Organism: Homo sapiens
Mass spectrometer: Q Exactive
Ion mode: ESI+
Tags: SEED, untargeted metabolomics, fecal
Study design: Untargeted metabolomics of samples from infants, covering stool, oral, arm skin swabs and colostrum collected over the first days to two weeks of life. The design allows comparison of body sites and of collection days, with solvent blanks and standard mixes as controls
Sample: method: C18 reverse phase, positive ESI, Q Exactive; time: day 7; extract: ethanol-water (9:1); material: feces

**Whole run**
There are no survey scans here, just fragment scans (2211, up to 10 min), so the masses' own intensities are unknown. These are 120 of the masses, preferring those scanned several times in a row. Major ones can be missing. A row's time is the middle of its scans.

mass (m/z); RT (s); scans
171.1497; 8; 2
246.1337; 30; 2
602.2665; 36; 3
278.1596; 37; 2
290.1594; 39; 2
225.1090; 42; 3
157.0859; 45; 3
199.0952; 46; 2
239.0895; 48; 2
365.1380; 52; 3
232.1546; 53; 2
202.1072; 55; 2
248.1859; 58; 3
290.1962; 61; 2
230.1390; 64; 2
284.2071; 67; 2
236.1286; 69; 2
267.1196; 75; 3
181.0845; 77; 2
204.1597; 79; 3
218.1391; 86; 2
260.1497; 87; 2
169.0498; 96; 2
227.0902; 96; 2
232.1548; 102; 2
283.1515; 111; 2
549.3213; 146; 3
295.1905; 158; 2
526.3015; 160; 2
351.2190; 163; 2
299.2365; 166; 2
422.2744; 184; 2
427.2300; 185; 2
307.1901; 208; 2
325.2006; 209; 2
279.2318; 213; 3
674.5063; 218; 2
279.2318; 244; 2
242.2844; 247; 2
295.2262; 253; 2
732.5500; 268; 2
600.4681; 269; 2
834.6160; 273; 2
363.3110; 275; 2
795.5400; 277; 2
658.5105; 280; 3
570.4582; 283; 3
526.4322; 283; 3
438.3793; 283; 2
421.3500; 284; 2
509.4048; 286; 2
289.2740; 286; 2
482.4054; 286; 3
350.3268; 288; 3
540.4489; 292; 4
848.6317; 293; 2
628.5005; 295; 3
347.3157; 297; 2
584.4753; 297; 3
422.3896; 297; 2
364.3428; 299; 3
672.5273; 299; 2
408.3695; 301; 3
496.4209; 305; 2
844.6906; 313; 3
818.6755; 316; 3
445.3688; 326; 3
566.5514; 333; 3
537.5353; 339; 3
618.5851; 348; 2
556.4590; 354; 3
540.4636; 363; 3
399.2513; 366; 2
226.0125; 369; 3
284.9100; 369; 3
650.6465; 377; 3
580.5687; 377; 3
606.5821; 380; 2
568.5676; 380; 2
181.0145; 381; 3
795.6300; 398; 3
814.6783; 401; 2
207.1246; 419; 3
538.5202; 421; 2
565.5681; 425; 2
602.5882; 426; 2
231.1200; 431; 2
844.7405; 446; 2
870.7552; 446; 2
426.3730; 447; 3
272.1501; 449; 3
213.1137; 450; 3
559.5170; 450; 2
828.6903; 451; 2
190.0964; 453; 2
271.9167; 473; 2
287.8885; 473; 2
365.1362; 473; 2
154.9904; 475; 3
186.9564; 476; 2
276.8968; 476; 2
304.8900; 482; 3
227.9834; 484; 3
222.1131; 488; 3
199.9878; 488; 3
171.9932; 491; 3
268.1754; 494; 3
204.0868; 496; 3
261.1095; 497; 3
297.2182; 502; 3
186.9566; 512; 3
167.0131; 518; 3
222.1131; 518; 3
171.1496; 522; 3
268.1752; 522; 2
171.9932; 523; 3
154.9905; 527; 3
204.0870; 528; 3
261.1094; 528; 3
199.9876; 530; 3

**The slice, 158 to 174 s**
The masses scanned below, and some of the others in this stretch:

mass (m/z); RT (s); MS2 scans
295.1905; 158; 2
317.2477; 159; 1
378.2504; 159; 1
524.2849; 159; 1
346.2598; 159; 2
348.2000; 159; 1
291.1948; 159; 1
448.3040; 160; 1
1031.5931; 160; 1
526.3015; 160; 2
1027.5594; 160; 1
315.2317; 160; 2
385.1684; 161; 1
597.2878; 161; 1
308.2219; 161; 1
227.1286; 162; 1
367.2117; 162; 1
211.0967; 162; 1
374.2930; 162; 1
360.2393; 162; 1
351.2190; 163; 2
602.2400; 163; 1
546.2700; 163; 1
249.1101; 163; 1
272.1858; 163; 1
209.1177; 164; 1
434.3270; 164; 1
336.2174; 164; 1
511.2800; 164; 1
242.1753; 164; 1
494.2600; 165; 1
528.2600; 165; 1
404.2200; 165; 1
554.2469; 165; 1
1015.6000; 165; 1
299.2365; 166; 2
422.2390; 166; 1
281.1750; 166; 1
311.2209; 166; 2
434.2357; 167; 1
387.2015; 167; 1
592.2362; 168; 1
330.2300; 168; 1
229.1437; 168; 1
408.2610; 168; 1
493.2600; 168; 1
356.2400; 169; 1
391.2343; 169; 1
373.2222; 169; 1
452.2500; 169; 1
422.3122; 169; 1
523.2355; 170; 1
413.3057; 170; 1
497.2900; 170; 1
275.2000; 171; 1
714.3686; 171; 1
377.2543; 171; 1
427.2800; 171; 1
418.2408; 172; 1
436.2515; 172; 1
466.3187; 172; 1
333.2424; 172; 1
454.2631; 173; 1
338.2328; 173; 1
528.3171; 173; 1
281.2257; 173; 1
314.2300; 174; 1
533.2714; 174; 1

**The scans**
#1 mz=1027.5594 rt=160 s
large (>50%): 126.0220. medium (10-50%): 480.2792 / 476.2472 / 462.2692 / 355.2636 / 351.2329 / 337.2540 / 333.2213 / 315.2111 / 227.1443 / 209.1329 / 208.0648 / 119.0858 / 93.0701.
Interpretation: Ion formula probably C52H87N2O14S2+. Estimated probability 0.55.
Annotated peaks: 93.0701 C7H9+; 119.0858 C9H11+; 126.0220 C2H8NO3S+; 208.0648 C7H14NO4S+; 227.1443 C16H19O+; 355.2636 C24H35O2+

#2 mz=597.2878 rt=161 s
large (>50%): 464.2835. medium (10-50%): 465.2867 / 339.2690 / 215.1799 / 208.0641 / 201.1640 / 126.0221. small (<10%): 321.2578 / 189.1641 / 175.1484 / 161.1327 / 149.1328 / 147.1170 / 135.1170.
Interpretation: Composition C26H49N2O9S2+; not identified further.

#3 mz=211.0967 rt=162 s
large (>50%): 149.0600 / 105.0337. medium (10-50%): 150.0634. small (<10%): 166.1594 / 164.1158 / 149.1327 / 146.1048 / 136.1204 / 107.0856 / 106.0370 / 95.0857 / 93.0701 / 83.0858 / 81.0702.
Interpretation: Tentatively 2-(2-Hydroxyethoxy)ethyl benzoate, O=C(OCCOCCO)c1ccccc1 or a related isomer (C11H14O4, [M+H]+). Estimated probability 0.52. Likely class: Benzene and substituted derivatives.
Chance of each structure for C11H14O4 [M+H]+: 0.43 2-(2-Hydroxyethoxy)ethyl benzoate, O=C(OCCOCCO)c1ccccc1; 0.57 something else
Annotated peaks: 95.0857 C7H11+; 105.0337 C7H5O+; 107.0856 C8H11+; 149.0600 C9H9O2+ (C2H6O2 lost)

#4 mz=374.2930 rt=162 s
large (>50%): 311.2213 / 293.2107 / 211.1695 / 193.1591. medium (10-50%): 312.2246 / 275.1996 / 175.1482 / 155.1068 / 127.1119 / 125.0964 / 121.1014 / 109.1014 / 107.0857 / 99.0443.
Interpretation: Fragments with one fitting formula: 127.1119 C8H15O+, 125.0964 C8H13O+, 121.1014 C9H13+, 109.1014 C8H13+, 107.0857 C8H11+, 99.0443 C5H7O2+.

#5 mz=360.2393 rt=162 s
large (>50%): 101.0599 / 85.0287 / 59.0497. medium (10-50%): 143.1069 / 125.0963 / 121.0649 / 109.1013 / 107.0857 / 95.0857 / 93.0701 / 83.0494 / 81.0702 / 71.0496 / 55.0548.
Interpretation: Likely formula C18H30O6 ([M+NH4]+, ion C18H34NO6+). Estimated probability 0.82.
Annotated peaks: 55.0548 C4H7+; 59.0497 C3H7O+; 71.0496 C4H7O+; 81.0702 C6H9+; 83.0494 C5H7O+; 85.0287 C4H5O2+; 93.0701 C7H9+; 95.0857 C7H11+; 101.0599 C5H9O2+; 107.0857 C8H11+; 109.1013 C8H13+; 121.0649 C8H9O+; 125.0963 C8H13O+; 143.1069 C8H15O2+

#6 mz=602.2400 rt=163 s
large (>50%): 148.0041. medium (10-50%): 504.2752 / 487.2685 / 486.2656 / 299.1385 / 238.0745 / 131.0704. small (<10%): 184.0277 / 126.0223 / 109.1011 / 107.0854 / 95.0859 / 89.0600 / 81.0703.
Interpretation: Tentatively taurodeoxycholic acid 3-sulfate, CC(CCC(=O)NCCS(=O)(=O)O)C1CCC2C3CCC4CC(OS(=O)(=O)O)CCC4(C)C3CC(O)C12C or a related isomer (C26H45NO9S2, [M+Na]+). Estimated probability 0.68. Likely class: Steroids and steroid derivatives. A better scan would help confirm this.
Annotated peaks: 81.0703 C6H9+; 89.0600 C4H9O2+; 95.0859 C7H11+; 107.0854 C8H11+; 109.1011 C8H13+; 126.0223 C2H8NO3S+; 131.0704 C6H11O3+; 184.0277 C4H10NO5S+; 238.0745 C8H16NO5S+; 504.2752 C26H43NNaO5S+ (H2O4S lost)

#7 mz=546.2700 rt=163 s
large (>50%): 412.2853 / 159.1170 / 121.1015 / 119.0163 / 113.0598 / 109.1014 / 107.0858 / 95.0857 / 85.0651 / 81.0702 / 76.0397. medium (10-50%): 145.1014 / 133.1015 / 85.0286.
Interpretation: Fragments with one fitting formula: 159.1170 C12H15+, 145.1014 C11H13+, 133.1015 C10H13+, 121.1015 C9H13+, 113.0598 C6H9O2+, 109.1014 C8H13+, 107.0858 C8H11+, 95.0857 C7H11+, 85.0651 C5H9O+, 85.0286 C4H5O2+, 81.0702 C6H9+, 76.0397 C2H6NO2+.

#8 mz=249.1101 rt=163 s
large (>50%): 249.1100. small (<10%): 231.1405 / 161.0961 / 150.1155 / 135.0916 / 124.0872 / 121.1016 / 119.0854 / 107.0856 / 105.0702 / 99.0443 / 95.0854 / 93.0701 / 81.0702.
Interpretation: Likely formula C12H18O4 ([M+Na]+, ion C12H18NaO4+). A better scan would help confirm this. Estimated probability 0.92.
Annotated peaks: 81.0702 C6H9+; 93.0701 C7H9+; 95.0854 C7H11+; 99.0443 C5H7O2+; 105.0702 C8H9+; 107.0856 C8H11+; 119.0854 C9H11+; 121.1016 C9H13+; 161.0961 C11H13O+; 249.1100 C12H18NaO4+ (precursor)

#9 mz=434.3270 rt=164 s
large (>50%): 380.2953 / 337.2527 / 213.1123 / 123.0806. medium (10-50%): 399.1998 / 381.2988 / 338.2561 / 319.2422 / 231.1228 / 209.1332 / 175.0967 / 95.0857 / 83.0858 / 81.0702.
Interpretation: Tentatively CC(CCC(=O)OCCN)C1CCC2C3C(O)CC4CC(O)CCC4(C)C3CC(O)C12C (C26H45NO5, [M+H-H2O]+). Estimated probability 0.64. Likely class: Steroids and steroid derivatives. A better scan would help confirm this.
Chance of each structure for C26H45NO5 [M+H-H2O]+: 0.64 CC(CCC(=O)OCCN)C1CCC2C3C(O)CC4CC(O)CCC4(C)C3CC(O)C12C; 0.36 something else
Annotated peaks: 81.0702 C6H9+; 83.0858 C6H11+; 95.0857 C7H11+; 123.0806 C8H11O+; 175.0967 C8H15O4+; 209.1332 C16H17+; 213.1123 C11H17O4+; 319.2422 C24H31+; 337.2527 C24H33O+; 380.2953 C26H38NO+ (3 H2O lost)

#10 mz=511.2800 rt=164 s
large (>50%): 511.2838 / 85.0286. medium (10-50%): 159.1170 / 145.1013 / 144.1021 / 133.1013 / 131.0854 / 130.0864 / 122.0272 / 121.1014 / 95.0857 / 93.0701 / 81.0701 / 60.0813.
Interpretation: Fragments with one fitting formula: 159.1170 C12H15+, 145.1013 C11H13+, 144.1021 C7H14NO2+, 133.1013 C10H13+, 131.0854 C10H11+, 130.0864 C6H12NO2+, 121.1014 C9H13+, 95.0857 C7H11+, 93.0701 C7H9+, 85.0286 C4H5O2+, 81.0701 C6H9+, 60.0813 C3H10N+. Possible markers: 85.0286 (the acylcarnitine marker). Ranked ion formulas (unconfirmed): C29H39N2O6+ 0.35.

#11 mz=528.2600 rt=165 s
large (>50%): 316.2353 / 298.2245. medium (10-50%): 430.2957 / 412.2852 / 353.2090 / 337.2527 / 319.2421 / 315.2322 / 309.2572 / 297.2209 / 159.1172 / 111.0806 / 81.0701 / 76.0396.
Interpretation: Ion formula probably C26H42NO8S+. A better scan would help confirm this. Estimated probability 0.74.
Annotated peaks: 76.0396 C2H6NO2+; 81.0701 C6H9+; 111.0806 C7H11O+; 159.1172 C12H15+; 297.2209 C21H29O+; 309.2572 C23H33+; 315.2322 C21H31O2+; 319.2421 C24H31+; 337.2527 C24H33O+; 430.2957 C26H40NO4+ (H2O4S lost)

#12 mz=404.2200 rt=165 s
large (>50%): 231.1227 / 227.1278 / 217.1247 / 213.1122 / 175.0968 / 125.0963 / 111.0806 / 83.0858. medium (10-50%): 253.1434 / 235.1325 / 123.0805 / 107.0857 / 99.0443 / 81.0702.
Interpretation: Fragments with one fitting formula: 125.0963 C8H13O+, 111.0806 C7H11O+, 107.0857 C8H11+, 99.0443 C5H7O2+, 83.0858 C6H11+, 81.0702 C6H9+. Ranked ion formulas (unconfirmed): C19H35NO6P+ 0.13.

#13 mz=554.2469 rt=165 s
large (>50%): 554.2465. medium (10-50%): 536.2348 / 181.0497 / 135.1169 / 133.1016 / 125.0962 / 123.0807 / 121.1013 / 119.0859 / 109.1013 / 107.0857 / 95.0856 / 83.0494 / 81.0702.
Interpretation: Ion formula probably C23H40NO14+. A better scan would help confirm this. Estimated probability 0.72.
Annotated peaks: 81.0702 C6H9+; 83.0494 C5H7O+; 95.0856 C7H11+; 107.0857 C8H11+; 109.1013 C8H13+; 119.0859 C9H11+; 121.1013 C9H13+; 123.0807 C8H11O+; 125.0962 C8H13O+; 133.1016 C10H13+; 135.1169 C10H15+; 181.0497 C9H9O4+; 536.2348 C23H38NO13+ (H2O lost); 554.2465 C23H40NO14+ (precursor)

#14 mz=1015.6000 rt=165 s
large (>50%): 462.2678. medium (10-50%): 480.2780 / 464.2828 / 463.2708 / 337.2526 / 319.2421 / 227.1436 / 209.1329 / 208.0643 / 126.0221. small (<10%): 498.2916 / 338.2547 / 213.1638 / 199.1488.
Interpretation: Not annotated.

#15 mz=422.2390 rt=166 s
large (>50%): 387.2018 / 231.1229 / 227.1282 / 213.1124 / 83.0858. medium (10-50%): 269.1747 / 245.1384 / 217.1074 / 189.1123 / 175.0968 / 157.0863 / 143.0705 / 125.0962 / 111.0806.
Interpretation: Ion formula probably C19H36NO9+.
Annotated peaks: 83.0858 C6H11+; 111.0806 C7H11O+; 125.0962 C8H13O+; 143.0705 C7H11O3+; 157.0863 C8H13O3+; 175.0968 C8H15O4+; 189.1123 C9H17O4+; 213.1124 C11H17O4+; 217.1074 C10H17O5+; 227.1282 C12H19O4+; 231.1229 C11H19O5+; 245.1384 C12H21O5+; 269.1747 C15H25O4+; 387.2018 C19H31O8+ (H2O + NH3 lost)

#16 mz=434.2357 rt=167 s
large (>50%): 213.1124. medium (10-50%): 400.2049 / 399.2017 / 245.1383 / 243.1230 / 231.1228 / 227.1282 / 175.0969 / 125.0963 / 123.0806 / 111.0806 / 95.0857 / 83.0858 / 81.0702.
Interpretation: Ion formula probably C20H36NO9+. Estimated probability 0.62.
Annotated peaks: 81.0702 C6H9+; 83.0858 C6H11+; 95.0857 C7H11+; 111.0806 C7H11O+; 123.0806 C8H11O+; 125.0963 C8H13O+; 175.0969 C8H15O4+; 213.1124 C11H17O4+; 227.1282 C12H19O4+; 231.1228 C11H19O5+; 243.1230 C12H19O5+; 245.1383 C12H21O5+; 399.2017 C20H31O8+ (H2O + NH3 lost)

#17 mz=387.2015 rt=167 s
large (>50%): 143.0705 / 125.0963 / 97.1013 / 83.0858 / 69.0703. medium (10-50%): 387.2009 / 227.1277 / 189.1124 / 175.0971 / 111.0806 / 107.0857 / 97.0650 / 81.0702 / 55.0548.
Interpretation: Likely formula C19H30O8 ([M+H]+, ion C19H31O8+). Estimated probability 0.77.
Annotated peaks: 55.0548 C4H7+; 69.0703 C5H9+; 81.0702 C6H9+; 83.0858 C6H11+; 97.0650 C6H9O+; 97.1013 C7H13+; 107.0857 C8H11+; 111.0806 C7H11O+; 125.0963 C8H13O+; 143.0705 C7H11O3+; 175.0971 C8H15O4+; 189.1124 C9H17O4+; 227.1277 C12H19O4+; 387.2009 C19H31O8+ (precursor)

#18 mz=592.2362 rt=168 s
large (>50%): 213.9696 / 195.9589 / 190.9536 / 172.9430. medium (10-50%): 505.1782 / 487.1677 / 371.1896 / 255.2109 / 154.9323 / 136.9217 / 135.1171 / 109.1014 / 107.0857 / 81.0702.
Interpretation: Fragments with one fitting formula: 135.1171 C10H15+, 109.1014 C8H13+, 107.0857 C8H11+, 81.0702 C6H9+.

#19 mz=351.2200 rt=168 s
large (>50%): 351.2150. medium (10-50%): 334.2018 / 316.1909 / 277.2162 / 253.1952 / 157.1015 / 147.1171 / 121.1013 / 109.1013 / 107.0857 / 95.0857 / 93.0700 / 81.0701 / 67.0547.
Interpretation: Fragments with one fitting formula: 157.1015 C12H13+, 147.1171 C11H15+, 121.1013 C9H13+, 109.1013 C8H13+, 107.0857 C8H11+, 95.0857 C7H11+, 93.0700 C7H9+, 81.0701 C6H9+, 67.0547 C5H7+.

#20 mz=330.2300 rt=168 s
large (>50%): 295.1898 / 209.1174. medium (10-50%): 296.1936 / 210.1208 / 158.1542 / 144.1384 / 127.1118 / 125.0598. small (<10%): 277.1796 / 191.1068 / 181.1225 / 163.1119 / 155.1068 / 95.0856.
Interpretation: Composition C17H32NO5+; not identified further. Much of the strong signal is not assigned to this ion.

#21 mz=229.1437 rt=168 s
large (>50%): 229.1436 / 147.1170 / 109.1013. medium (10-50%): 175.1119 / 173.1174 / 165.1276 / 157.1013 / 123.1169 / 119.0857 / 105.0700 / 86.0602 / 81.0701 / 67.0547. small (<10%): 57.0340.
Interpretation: Tentatively the lipid FA 12:2;O2 (C12H20O4, [M+H]+). Estimated probability 0.68.
Annotated peaks: 57.0340 C3H5O+; 67.0547 C5H7+; 81.0701 C6H9+; 105.0700 C8H9+; 109.1013 C8H13+; 119.0857 C9H11+; 123.1169 C9H15+; 147.1170 C11H15+; 157.1013 C12H13+; 165.1276 C11H17O+ (CH2O2 + H2O lost); 173.1174 C9H17O3+ (C3H4O lost); 175.1119 C12H15O+ (3 H2O lost); 229.1436 C12H21O4+ (precursor)

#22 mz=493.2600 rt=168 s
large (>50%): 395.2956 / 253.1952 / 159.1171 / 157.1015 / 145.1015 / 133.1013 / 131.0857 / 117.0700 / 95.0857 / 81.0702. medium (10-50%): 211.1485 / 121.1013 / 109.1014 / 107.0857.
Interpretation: Fragments with one fitting formula: 159.1171 C12H15+, 157.1015 C12H13+, 145.1015 C11H13+, 133.1013 C10H13+, 131.0857 C10H11+, 121.1013 C9H13+, 117.0700 C9H9+, 109.1014 C8H13+, 107.0857 C8H11+, 95.0857 C7H11+, 81.0702 C6H9+. Ranked ion formulas (unconfirmed): C27H41O6S+ 0.15.

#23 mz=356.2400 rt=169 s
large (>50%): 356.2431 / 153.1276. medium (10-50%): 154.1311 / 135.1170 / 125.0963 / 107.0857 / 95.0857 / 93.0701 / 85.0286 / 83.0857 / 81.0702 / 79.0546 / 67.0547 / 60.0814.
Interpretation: Fragments with one fitting formula: 153.1276 C10H17O+, 135.1170 C10H15+, 125.0963 C8H13O+, 107.0857 C8H11+, 95.0857 C7H11+, 93.0701 C7H9+, 85.0286 C4H5O2+, 83.0857 C6H11+, 81.0702 C6H9+, 79.0546 C6H7+, 67.0547 C5H7+, 60.0814 C3H10N+. Possible markers: 85.0286 (the acylcarnitine marker).

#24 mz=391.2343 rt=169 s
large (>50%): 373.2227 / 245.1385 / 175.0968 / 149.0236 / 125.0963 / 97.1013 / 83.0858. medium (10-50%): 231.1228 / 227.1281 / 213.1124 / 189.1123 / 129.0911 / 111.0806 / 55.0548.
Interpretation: Ion formula probably C19H35O8+.
Annotated peaks: 55.0548 C4H7+; 83.0858 C6H11+; 97.1013 C7H13+; 111.0806 C7H11O+; 125.0963 C8H13O+; 129.0911 C7H13O2+; 149.0236 C8H5O3+; 175.0968 C8H15O4+; 189.1123 C9H17O4+; 213.1124 C11H17O4+; 227.1281 C12H19O4+; 231.1228 C11H19O5+; 245.1385 C12H21O5+; 373.2227 C19H33O7+ (H2O lost)

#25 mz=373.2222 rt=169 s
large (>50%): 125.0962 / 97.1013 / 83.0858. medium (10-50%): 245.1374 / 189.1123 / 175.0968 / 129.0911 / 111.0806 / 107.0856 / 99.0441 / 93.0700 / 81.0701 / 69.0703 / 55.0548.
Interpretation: Ion formula probably C19H33O7+. Estimated probability 0.88.
Annotated peaks: 55.0548 C4H7+; 69.0703 C5H9+; 81.0701 C6H9+; 83.0858 C6H11+; 93.0700 C7H9+; 97.1013 C7H13+; 99.0441 C5H7O2+; 107.0856 C8H11+; 111.0806 C7H11O+; 125.0962 C8H13O+; 129.0911 C7H13O2+; 175.0968 C8H15O4+; 189.1123 C9H17O4+

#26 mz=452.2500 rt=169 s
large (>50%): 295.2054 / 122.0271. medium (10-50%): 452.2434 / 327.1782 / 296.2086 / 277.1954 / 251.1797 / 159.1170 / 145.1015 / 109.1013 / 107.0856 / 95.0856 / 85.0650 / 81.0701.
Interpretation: Fragments with one fitting formula: 159.1170 C12H15+, 145.1015 C11H13+, 109.1013 C8H13+, 107.0856 C8H11+, 95.0856 C7H11+, 85.0650 C5H9O+, 81.0701 C6H9+.

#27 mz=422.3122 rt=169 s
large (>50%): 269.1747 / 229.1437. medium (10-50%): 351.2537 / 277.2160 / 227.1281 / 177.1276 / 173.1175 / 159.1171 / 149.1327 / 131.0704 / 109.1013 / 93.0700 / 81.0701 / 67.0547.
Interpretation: Likely the lipid MG 18:1;O3 (C21H40O7, [M+NH4]+). Estimated probability 0.73.
Annotated peaks: 67.0547 C5H7+; 81.0701 C6H9+; 93.0700 C7H9+; 109.1013 C8H13+; 131.0704 C6H11O3+; 149.1327 C11H17+; 159.1171 C12H15+; 173.1175 C9H17O3+; 177.1276 C12H17O+; 227.1281 C12H19O4+; 229.1437 C12H21O4+; 277.2160 C18H29O2+; 351.2537 C21H35O4+

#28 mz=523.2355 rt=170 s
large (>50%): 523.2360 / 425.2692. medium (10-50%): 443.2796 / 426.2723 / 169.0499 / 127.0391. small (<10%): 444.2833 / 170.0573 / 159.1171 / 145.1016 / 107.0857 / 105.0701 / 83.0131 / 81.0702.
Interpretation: Mass differences fit SO3 to 443.2796. Fragments with one fitting formula: 159.1171 C12H15+, 127.0391 C6H7O3+.

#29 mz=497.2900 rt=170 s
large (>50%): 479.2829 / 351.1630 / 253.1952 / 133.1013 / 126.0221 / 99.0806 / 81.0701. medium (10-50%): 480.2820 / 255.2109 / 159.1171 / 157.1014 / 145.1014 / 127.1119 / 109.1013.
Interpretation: Fragments with one fitting formula: 159.1171 C12H15+, 157.1014 C12H13+, 145.1014 C11H13+, 133.1013 C10H13+, 109.1013 C8H13+, 99.0806 C6H11O+, 81.0701 C6H9+.

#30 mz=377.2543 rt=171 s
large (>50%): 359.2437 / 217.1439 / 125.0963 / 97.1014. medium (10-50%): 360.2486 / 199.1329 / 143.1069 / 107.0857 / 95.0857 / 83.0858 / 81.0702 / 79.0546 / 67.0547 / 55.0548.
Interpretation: Ion formula probably C19H37O7+.
Annotated peaks: 55.0548 C4H7+; 67.0547 C5H7+; 79.0546 C6H7+; 81.0702 C6H9+; 83.0858 C6H11+; 95.0857 C7H11+; 97.1014 C7H13+; 107.0857 C8H11+; 125.0963 C8H13O+; 143.1069 C8H15O2+; 199.1329 C11H19O3+; 217.1439 C11H21O4+; 359.2437 C19H35O6+ (H2O lost)

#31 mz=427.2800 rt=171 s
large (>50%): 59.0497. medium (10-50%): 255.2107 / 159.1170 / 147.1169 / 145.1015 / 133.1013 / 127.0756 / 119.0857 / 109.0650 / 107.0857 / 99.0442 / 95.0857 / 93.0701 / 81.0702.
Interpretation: Likely formula C22H38N2O6 ([M+H]+, ion C22H39N2O6+). A better scan would help confirm this. Estimated probability 0.70.
Annotated peaks: 59.0497 C3H7O+; 81.0702 C6H9+; 93.0701 C7H9+; 95.0857 C7H11+; 99.0442 C5H7O2+; 107.0857 C8H11+; 109.0650 C7H9O+; 119.0857 C9H11+; 127.0756 C7H11O2+; 133.1013 C10H13+; 145.1015 C11H13+; 147.1169 C11H15+; 159.1170 C12H15+; 255.2107 C19H27+

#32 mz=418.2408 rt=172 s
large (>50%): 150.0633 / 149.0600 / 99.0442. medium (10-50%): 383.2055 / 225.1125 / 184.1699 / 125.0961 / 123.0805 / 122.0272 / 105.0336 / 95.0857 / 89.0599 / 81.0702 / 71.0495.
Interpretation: Ion formula probably C24H36NO3S+. This ion alone may not settle the call. Estimated probability 0.68.
Annotated peaks: 71.0495 C4H7O+; 81.0702 C6H9+; 95.0857 C7H11+; 99.0442 C5H7O2+; 105.0336 C7H5O+; 122.0272 C3H8NO2S+; 123.0805 C8H11O+; 125.0961 C8H13O+; 149.0600 C9H9O2+; 184.1699 C11H22NO+; 383.2055 C24H31O2S+ (H2O + NH3 lost)

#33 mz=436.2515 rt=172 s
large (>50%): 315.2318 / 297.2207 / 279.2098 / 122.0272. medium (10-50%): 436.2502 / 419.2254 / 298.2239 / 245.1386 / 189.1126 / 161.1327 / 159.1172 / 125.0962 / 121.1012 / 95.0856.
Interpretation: Tentatively CC(=O)C1C(SCC(N)C(=O)O)CC2C3CC=C4CC(O)CCC4(C)C3CCC21C (C24H37NO4S, [M+H]+). Estimated probability 0.52.
Chance of each structure for C24H37NO4S [M+H]+: 0.52 CC(=O)C1C(SCC(N)C(=O)O)CC2C3CC=C4CC(O)CCC4(C)C3CCC21C; 0.48 something else
Annotated peaks: 95.0856 C7H11+; 121.1012 C9H13+; 122.0272 C3H8NO2S+; 125.0962 C8H13O+; 159.1172 C12H15+; 161.1327 C12H17+; 189.1126 C9H17O4+; 279.2098 C21H27+; 297.2207 C21H29O+; 315.2318 C21H31O2+; 419.2254 C24H35O4S+ (NH3 lost); 436.2502 C24H38NO4S+ (precursor)

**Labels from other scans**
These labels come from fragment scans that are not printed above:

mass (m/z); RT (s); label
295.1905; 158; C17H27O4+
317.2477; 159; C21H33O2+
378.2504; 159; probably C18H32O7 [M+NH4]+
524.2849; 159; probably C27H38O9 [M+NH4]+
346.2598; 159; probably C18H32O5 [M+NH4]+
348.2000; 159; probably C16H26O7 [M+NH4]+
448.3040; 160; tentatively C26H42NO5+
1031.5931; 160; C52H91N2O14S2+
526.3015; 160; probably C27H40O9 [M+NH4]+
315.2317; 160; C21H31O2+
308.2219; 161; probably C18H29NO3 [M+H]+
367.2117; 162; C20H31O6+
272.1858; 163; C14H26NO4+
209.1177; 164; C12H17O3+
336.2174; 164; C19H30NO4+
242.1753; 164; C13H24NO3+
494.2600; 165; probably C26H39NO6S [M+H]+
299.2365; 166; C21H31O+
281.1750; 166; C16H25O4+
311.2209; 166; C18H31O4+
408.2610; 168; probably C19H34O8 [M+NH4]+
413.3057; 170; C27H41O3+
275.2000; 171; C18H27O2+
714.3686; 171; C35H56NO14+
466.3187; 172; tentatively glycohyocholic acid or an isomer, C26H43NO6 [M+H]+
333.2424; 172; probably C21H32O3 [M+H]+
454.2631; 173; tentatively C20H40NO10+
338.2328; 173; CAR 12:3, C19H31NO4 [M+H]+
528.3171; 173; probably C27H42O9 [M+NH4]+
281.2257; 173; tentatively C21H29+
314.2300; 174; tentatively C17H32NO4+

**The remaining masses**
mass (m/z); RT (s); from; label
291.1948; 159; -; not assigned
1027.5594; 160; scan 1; tentatively C52H87N2O14S2+
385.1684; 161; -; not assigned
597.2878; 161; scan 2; probably C26H49N2O9S2+
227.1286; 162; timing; probably [M+H]+ of the molecule that gives 249.1101 (C12H18O4)
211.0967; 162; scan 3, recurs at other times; tentatively 2-(2-Hydroxyethoxy)ethyl benzoate or an isomer, C11H14O4 [M+H]+, usually a lab contaminant (perhaps background, or a peak's tail)
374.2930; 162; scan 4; not assigned
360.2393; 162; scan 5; probably C18H30O6 [M+NH4]+
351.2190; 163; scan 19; not assigned
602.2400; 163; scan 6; tentatively taurodeoxycholic acid 3-sulfate or an isomer, C26H45NO9S2 [M+Na]+
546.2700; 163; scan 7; not assigned
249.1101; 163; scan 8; probably C12H18O4 [M+Na]+
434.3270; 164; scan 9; tentatively CC(CCC(=O)OCCN)C1CCC2C3C(O)CC4CC(O)CCC4(C)C3CC(O)C12C, C26H45NO5 [M+H-H2O]+
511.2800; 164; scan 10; not assigned
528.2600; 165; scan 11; tentatively C26H42NO8S+
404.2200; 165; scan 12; not assigned
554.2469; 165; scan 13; tentatively C23H40NO14+
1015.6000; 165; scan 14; not assigned
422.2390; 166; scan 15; tentatively C19H36NO9+
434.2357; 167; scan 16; tentatively C20H36NO9+
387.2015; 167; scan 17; probably C19H30O8 [M+H]+
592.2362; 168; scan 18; not assigned
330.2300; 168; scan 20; probably C17H32NO5+ (the spectrum may be mixed)
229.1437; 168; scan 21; tentatively FA 12:2;O2, C12H20O4 [M+H]+
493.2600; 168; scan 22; not assigned
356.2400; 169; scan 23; not assigned
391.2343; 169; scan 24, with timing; probably [M+H]+ of the molecule that gives 408.2610 (C19H34O8)
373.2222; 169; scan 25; tentatively C19H33O7+
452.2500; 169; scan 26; not assigned
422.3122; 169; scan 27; likely MG 18:1;O3, C21H40O7 [M+NH4]+
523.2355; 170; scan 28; not assigned
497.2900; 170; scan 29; not assigned
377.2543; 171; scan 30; tentatively C19H37O7+
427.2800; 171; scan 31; probably C22H38N2O6 [M+H]+
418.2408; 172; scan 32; tentatively C24H36NO3S+
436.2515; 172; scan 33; tentatively CC(=O)C1C(SCC(N)C(=O)O)CC2C3CC=C4CC(O)CCC4(C)C3CCC21C, C24H37NO4S [M+H]+
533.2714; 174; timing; probably [M+Na]+ of the molecule that gives 528.3171 (C27H42O9)

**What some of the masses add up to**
- At 163 s, 2 masses probably come from one molecule, C12H18O4: 249.1101 [M+Na]+ and 227.1286 [M+H]+.
- At 168 s, 2 masses probably come from one molecule, C19H34O8: 408.2610 [M+NH4]+ and 391.2343 [M+H]+.
- At 173 s, 2 masses probably come from one molecule, C27H42O9: 528.3171 [M+NH4]+ and 533.2714 [M+Na]+.